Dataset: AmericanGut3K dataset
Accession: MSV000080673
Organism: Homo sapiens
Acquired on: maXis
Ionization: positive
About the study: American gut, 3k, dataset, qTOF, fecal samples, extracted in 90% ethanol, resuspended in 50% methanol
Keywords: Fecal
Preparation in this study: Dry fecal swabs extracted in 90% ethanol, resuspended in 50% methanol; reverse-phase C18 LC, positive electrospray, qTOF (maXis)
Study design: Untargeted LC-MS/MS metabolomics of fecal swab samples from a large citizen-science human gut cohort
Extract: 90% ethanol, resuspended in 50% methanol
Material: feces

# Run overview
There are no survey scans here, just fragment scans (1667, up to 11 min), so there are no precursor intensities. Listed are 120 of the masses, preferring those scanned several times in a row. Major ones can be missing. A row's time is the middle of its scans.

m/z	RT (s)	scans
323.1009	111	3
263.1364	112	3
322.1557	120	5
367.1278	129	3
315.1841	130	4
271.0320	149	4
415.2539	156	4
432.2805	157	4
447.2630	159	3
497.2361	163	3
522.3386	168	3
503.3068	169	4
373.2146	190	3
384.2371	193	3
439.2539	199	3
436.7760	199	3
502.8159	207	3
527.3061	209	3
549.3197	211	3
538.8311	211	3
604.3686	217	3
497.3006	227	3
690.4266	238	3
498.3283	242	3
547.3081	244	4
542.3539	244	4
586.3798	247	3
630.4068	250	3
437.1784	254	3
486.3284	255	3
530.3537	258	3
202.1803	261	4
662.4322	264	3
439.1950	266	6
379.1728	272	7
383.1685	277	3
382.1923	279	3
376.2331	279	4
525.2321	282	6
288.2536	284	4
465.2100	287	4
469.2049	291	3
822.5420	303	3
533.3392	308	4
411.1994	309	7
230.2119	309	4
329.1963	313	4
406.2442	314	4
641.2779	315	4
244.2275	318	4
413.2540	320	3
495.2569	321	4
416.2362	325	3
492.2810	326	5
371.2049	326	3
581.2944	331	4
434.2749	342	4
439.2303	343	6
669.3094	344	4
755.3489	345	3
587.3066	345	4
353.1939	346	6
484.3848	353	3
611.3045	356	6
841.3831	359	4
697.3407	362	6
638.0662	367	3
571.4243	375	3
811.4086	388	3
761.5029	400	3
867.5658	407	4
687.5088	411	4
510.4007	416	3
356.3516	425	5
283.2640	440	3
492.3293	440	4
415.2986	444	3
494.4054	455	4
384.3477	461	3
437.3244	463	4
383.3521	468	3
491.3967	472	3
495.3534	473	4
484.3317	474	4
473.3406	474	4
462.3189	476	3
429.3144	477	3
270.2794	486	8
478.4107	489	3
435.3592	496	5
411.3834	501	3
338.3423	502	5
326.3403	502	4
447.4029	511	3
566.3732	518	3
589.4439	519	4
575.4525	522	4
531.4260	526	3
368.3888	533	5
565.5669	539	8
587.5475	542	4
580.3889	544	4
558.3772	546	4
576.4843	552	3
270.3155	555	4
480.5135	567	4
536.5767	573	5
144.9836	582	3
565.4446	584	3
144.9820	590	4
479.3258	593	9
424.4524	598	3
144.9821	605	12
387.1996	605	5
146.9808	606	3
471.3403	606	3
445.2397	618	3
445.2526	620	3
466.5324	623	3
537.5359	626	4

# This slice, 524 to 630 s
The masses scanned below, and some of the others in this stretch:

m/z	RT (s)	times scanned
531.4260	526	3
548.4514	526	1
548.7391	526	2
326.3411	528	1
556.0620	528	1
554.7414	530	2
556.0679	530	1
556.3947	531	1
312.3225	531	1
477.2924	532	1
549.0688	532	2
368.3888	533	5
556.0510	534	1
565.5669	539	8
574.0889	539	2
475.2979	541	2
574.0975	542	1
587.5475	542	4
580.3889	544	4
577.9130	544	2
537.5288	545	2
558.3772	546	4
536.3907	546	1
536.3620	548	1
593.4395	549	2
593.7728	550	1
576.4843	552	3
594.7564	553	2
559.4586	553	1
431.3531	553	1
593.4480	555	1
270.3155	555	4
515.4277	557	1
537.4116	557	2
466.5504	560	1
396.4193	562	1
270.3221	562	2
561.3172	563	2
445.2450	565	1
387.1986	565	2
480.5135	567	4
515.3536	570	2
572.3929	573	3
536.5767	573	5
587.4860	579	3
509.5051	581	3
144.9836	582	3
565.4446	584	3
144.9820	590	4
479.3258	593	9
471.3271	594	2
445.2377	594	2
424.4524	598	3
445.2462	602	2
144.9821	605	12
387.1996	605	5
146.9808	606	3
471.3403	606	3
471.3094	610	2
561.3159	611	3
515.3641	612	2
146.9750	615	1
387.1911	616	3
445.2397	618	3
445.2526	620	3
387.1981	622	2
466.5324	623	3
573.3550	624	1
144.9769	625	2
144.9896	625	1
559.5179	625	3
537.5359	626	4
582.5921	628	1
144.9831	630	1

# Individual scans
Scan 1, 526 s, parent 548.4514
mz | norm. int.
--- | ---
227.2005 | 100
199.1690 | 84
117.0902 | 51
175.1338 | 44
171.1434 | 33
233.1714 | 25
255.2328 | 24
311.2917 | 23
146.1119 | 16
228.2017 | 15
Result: Ion formula probably C30H62NO7+. This scan alone may not settle the call. (p = 0.81).
Fragment ions:
255.2328: C16H31O2+
227.2005: C14H27O2+
199.1690: C12H23O2+
117.0902: C6H13O2+

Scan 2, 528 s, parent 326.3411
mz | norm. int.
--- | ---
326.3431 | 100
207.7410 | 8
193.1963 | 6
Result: Ion formula probably C21H44NO+. This scan alone may not settle the call.

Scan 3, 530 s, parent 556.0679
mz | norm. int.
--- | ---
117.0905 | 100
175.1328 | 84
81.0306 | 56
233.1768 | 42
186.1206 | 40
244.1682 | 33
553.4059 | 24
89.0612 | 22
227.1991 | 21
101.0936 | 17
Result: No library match. Formula: undetermined.

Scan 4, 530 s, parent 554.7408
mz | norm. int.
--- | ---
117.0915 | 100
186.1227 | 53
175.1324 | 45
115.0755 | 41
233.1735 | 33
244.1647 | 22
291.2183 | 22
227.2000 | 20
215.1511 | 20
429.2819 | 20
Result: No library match. Formula: undetermined. By mass alone: 117.0915 C6H13O2+, 115.0755 C6H11O2+.

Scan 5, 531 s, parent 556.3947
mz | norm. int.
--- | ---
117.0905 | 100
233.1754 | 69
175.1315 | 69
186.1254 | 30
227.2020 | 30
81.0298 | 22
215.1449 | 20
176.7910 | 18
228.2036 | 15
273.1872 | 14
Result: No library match. Formula: undetermined.

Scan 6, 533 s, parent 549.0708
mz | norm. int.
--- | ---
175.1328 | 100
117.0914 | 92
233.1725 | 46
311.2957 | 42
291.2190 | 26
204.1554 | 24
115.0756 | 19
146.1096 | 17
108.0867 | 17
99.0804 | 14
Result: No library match. Formula: undetermined. By mass alone: 117.0914 C6H13O2+, 115.0756 C6H11O2+.

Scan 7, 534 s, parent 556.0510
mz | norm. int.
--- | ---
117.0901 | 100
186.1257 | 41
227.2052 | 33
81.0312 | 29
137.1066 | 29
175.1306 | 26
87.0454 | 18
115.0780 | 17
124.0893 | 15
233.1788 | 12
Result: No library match. Formula: undetermined. By mass alone: 137.1066 C8H13N2+.

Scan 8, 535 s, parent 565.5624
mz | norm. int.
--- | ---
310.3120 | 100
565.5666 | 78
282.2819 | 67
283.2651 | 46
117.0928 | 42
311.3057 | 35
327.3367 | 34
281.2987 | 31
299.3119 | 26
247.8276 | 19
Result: Ion formula probably C36H73N2O2+. This scan alone may not settle the call.

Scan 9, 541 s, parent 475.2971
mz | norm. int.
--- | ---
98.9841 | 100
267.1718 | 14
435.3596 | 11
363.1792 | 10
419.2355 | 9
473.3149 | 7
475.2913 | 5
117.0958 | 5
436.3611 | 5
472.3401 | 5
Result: Ion formula probably C28H44O4P+. This scan alone may not settle the call. (p = 0.82).
Fragment ions:
475.2913: C28H44O4P+ (precursor)
419.2355: C24H36O4P+ (loss of C4H8)
267.1718: C12H28O4P+
98.9841: H4O4P+

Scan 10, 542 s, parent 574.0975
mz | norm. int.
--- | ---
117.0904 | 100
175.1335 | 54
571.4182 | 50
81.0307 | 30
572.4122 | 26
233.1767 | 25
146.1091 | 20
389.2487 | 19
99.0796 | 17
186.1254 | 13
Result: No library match. Formula: undetermined.

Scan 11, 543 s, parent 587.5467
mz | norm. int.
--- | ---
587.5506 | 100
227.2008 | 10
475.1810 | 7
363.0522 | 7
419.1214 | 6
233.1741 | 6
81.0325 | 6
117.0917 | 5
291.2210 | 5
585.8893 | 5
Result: Ion formula probably C36H72N2NaO2+. Another ion of the same compound would help confirm this.

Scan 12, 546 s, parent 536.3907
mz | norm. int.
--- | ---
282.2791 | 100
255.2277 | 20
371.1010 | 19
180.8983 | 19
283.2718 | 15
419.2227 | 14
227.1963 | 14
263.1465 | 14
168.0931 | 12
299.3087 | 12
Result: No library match. Formula: undetermined.

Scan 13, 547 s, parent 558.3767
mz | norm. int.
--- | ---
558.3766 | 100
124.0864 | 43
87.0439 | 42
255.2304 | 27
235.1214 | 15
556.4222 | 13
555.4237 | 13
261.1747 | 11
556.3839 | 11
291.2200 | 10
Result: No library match. Formula: undetermined. By mass alone: 124.0864 C6H10N3+, 87.0439 C4H7O2+.

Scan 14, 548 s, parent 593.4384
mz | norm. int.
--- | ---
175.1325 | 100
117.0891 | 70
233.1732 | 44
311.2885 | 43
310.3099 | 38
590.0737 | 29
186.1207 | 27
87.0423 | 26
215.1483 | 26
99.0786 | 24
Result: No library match. Formula: undetermined.

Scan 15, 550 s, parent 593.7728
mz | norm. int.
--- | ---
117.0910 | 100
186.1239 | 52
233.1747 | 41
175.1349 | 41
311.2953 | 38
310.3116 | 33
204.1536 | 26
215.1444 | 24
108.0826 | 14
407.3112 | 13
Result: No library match. Formula: undetermined. By mass alone: 117.0910 C6H13O2+.

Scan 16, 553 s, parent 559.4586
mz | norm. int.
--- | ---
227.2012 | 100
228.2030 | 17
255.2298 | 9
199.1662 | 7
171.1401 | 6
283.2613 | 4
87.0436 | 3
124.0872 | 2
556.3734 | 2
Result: Composition C32H63O7+; not identified further. This scan alone may not settle the call. (p = 0.91).
Fragment ions:
255.2298: C16H31O2+
227.2012: C14H27O2+
Possible structures for C32H62O7 [M+H]+ (probability):
CCCCCCCCCCCC(=O)OCCOCCOCCOCCOC(=O)CCCCCCCCCCC: 0.25
none of these: 0.75

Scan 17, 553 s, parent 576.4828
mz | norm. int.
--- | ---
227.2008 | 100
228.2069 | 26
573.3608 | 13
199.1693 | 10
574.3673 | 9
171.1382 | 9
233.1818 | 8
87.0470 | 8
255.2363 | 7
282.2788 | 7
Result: Ion formula probably C32H66NO7+. (p = 0.57).
Fragment ions:
282.2788: C18H36NO+
227.2008: C14H27O2+
199.1693: C12H23O2+
171.1382: C10H19O2+

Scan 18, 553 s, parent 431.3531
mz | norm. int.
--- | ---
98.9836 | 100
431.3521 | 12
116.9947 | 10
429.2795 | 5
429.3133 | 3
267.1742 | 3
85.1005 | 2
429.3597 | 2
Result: Ion formula probably C28H47O3+. This scan alone may not settle the call. Much of the strong signal is not assigned to this ion.

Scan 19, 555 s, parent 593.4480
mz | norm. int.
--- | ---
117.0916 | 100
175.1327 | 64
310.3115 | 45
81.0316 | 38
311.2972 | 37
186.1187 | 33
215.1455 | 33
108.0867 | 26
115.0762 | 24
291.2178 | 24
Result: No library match. Formula: undetermined. By mass alone: 117.0916 C6H13O2+.

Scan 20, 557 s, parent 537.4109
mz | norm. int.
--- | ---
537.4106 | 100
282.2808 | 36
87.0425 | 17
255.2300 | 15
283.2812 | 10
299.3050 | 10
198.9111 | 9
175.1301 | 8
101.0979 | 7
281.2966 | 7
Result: Ion formula probably C30H58NaO6+. Another ion of the same compound would help confirm this.

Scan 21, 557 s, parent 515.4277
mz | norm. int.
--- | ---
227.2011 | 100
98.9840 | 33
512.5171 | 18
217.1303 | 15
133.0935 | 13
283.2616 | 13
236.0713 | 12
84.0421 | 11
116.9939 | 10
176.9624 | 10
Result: Likely formula C30H58O6 ([M+H]+, ion C30H59O6+). This scan alone may not settle the call. (p = 0.90).
Fragment ions:
283.2616: C18H35O2+
227.2011: C14H27O2+
Possible structures for C30H58O6 [M+H]+ (probability):
2-[2-(2-dodecanoyloxyethoxy)ethoxy]ethyl dodecanoate, CCCCCCCCCCCC(=O)OCCOCCOCCOC(=O)CCCCCCCCCCC: 0.36
none of these: 0.64

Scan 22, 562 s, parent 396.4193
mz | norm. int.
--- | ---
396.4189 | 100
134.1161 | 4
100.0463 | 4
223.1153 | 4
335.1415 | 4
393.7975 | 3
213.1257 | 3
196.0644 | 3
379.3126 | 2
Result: Ion formula probably C26H54NO+. This scan alone may not settle the call.

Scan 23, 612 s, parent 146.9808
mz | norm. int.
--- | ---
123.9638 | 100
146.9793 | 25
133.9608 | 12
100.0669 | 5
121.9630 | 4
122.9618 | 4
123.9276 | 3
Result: Likely inorganic or metal-containing ion. (p = 0.80)

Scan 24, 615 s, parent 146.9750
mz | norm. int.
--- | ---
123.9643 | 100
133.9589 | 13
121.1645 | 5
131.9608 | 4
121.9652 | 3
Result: Likely inorganic or metal-containing ion. (p = 0.80)

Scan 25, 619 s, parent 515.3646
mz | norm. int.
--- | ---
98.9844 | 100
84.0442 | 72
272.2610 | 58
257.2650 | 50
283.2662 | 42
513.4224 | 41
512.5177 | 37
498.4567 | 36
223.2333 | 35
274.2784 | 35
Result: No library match. Formula: undetermined. By mass alone: 84.0442 C4H6NO+.

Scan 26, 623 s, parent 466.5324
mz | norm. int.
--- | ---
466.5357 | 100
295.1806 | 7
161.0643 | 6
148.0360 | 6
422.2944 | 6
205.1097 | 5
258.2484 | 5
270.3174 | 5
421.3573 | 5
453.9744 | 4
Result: Ion formula probably C32H68N+. This scan alone may not settle the call.

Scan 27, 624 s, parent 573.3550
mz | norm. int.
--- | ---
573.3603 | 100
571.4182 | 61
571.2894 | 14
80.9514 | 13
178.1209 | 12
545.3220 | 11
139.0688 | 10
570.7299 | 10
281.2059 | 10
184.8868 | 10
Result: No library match. Formula: undetermined. Losses from the precursor: C2H4 to 545.3220.

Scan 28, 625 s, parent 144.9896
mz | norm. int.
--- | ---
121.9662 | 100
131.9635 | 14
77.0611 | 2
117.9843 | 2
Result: Likely inorganic or metal-containing ion. (p = 0.80)

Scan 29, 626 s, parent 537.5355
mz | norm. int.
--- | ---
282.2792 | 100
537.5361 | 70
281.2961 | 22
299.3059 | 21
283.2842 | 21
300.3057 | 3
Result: Tentatively N-[2-(hexadecanoylamino)ethyl]hexadecanamide, CCCCCCCCCCCCCCCC(=O)NCCNC(=O)CCCCCCCCCCCCCCC or a related isomer (C34H68N2O2, [M+H]+). (p = 0.68).
Fragment ions:
537.5361: C34H69N2O2+ (precursor)
299.3059: C18H39N2O+
282.2792: C18H36NO+
281.2961: C18H37N2+

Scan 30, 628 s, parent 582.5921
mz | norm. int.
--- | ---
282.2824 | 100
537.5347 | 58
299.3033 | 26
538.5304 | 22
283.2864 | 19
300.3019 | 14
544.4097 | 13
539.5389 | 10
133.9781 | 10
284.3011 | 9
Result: Ion formula probably C36H76N3O2+. This scan alone may not settle the call.

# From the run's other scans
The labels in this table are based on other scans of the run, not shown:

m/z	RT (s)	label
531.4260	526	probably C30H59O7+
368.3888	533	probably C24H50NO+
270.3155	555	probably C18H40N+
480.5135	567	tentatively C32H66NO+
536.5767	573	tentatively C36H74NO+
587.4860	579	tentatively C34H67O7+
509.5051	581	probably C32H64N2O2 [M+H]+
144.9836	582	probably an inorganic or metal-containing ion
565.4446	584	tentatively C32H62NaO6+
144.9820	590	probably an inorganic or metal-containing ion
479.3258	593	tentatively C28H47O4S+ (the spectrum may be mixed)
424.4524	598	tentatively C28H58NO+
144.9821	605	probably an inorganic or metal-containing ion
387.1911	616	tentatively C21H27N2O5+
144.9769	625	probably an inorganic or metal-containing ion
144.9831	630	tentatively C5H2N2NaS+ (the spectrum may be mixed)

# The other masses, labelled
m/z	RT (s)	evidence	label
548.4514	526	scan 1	tentatively C30H62NO7+
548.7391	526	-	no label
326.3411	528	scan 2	tentatively C21H44NO+
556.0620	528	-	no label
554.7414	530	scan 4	no label
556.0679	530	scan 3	no label
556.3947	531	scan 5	no label
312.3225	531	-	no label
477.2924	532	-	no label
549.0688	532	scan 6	no label
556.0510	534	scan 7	no label
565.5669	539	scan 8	tentatively C36H73N2O2+
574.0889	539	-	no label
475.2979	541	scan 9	tentatively C28H44O4P+
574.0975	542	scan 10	no label
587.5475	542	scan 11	tentatively C36H72N2NaO2+
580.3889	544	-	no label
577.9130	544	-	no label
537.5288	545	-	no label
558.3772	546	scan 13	no label
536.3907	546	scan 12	no label
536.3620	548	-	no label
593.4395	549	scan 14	no label
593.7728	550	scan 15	no label
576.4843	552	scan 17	tentatively C32H66NO7+
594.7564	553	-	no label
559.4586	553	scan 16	probably C32H63O7+
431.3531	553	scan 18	tentatively C28H47O3+ (the spectrum may be mixed)
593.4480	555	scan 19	no label
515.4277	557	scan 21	probably C30H58O6 [M+H]+
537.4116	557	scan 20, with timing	probably [M+Na]+ of the molecule that gives 515.4277 (C30H58O6)
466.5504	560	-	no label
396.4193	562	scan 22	tentatively C26H54NO+
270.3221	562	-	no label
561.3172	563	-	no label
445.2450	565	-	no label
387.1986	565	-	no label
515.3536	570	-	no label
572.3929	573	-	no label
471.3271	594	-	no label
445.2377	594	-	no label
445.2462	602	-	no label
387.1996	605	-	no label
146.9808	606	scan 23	probably an inorganic or metal-containing ion
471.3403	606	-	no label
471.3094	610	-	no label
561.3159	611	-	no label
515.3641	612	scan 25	no label
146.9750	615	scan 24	probably an inorganic or metal-containing ion
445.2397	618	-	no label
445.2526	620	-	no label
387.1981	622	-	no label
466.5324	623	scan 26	tentatively C32H68N+
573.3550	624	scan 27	no label
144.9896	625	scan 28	probably an inorganic or metal-containing ion
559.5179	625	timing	probably [M+Na]+ of the molecule that gives 537.5359 (tentatively N-[2-(hexadecanoylamino)ethyl]hexadecanamide or an isomer), usually a lab contaminant
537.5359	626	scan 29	tentatively N-[2-(hexadecanoylamino)ethyl]hexadecanamide or an isomer, C34H68N2O2 [M+H]+, usually a lab contaminant
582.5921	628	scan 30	tentatively C36H76N3O2+

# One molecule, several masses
- At 557 s, 2 masses probably come from one molecule, C30H58O6: 515.4277 [M+H]+ and 537.4116 [M+Na]+.
- At 626 s, 2 masses probably come from one molecule, tentatively N-[2-(hexadecanoylamino)ethyl]hexadecanamide or an isomer (C34H68N2O2), usually a lab contaminant: 537.5359 [M+H]+ and 559.5179 [M+Na]+.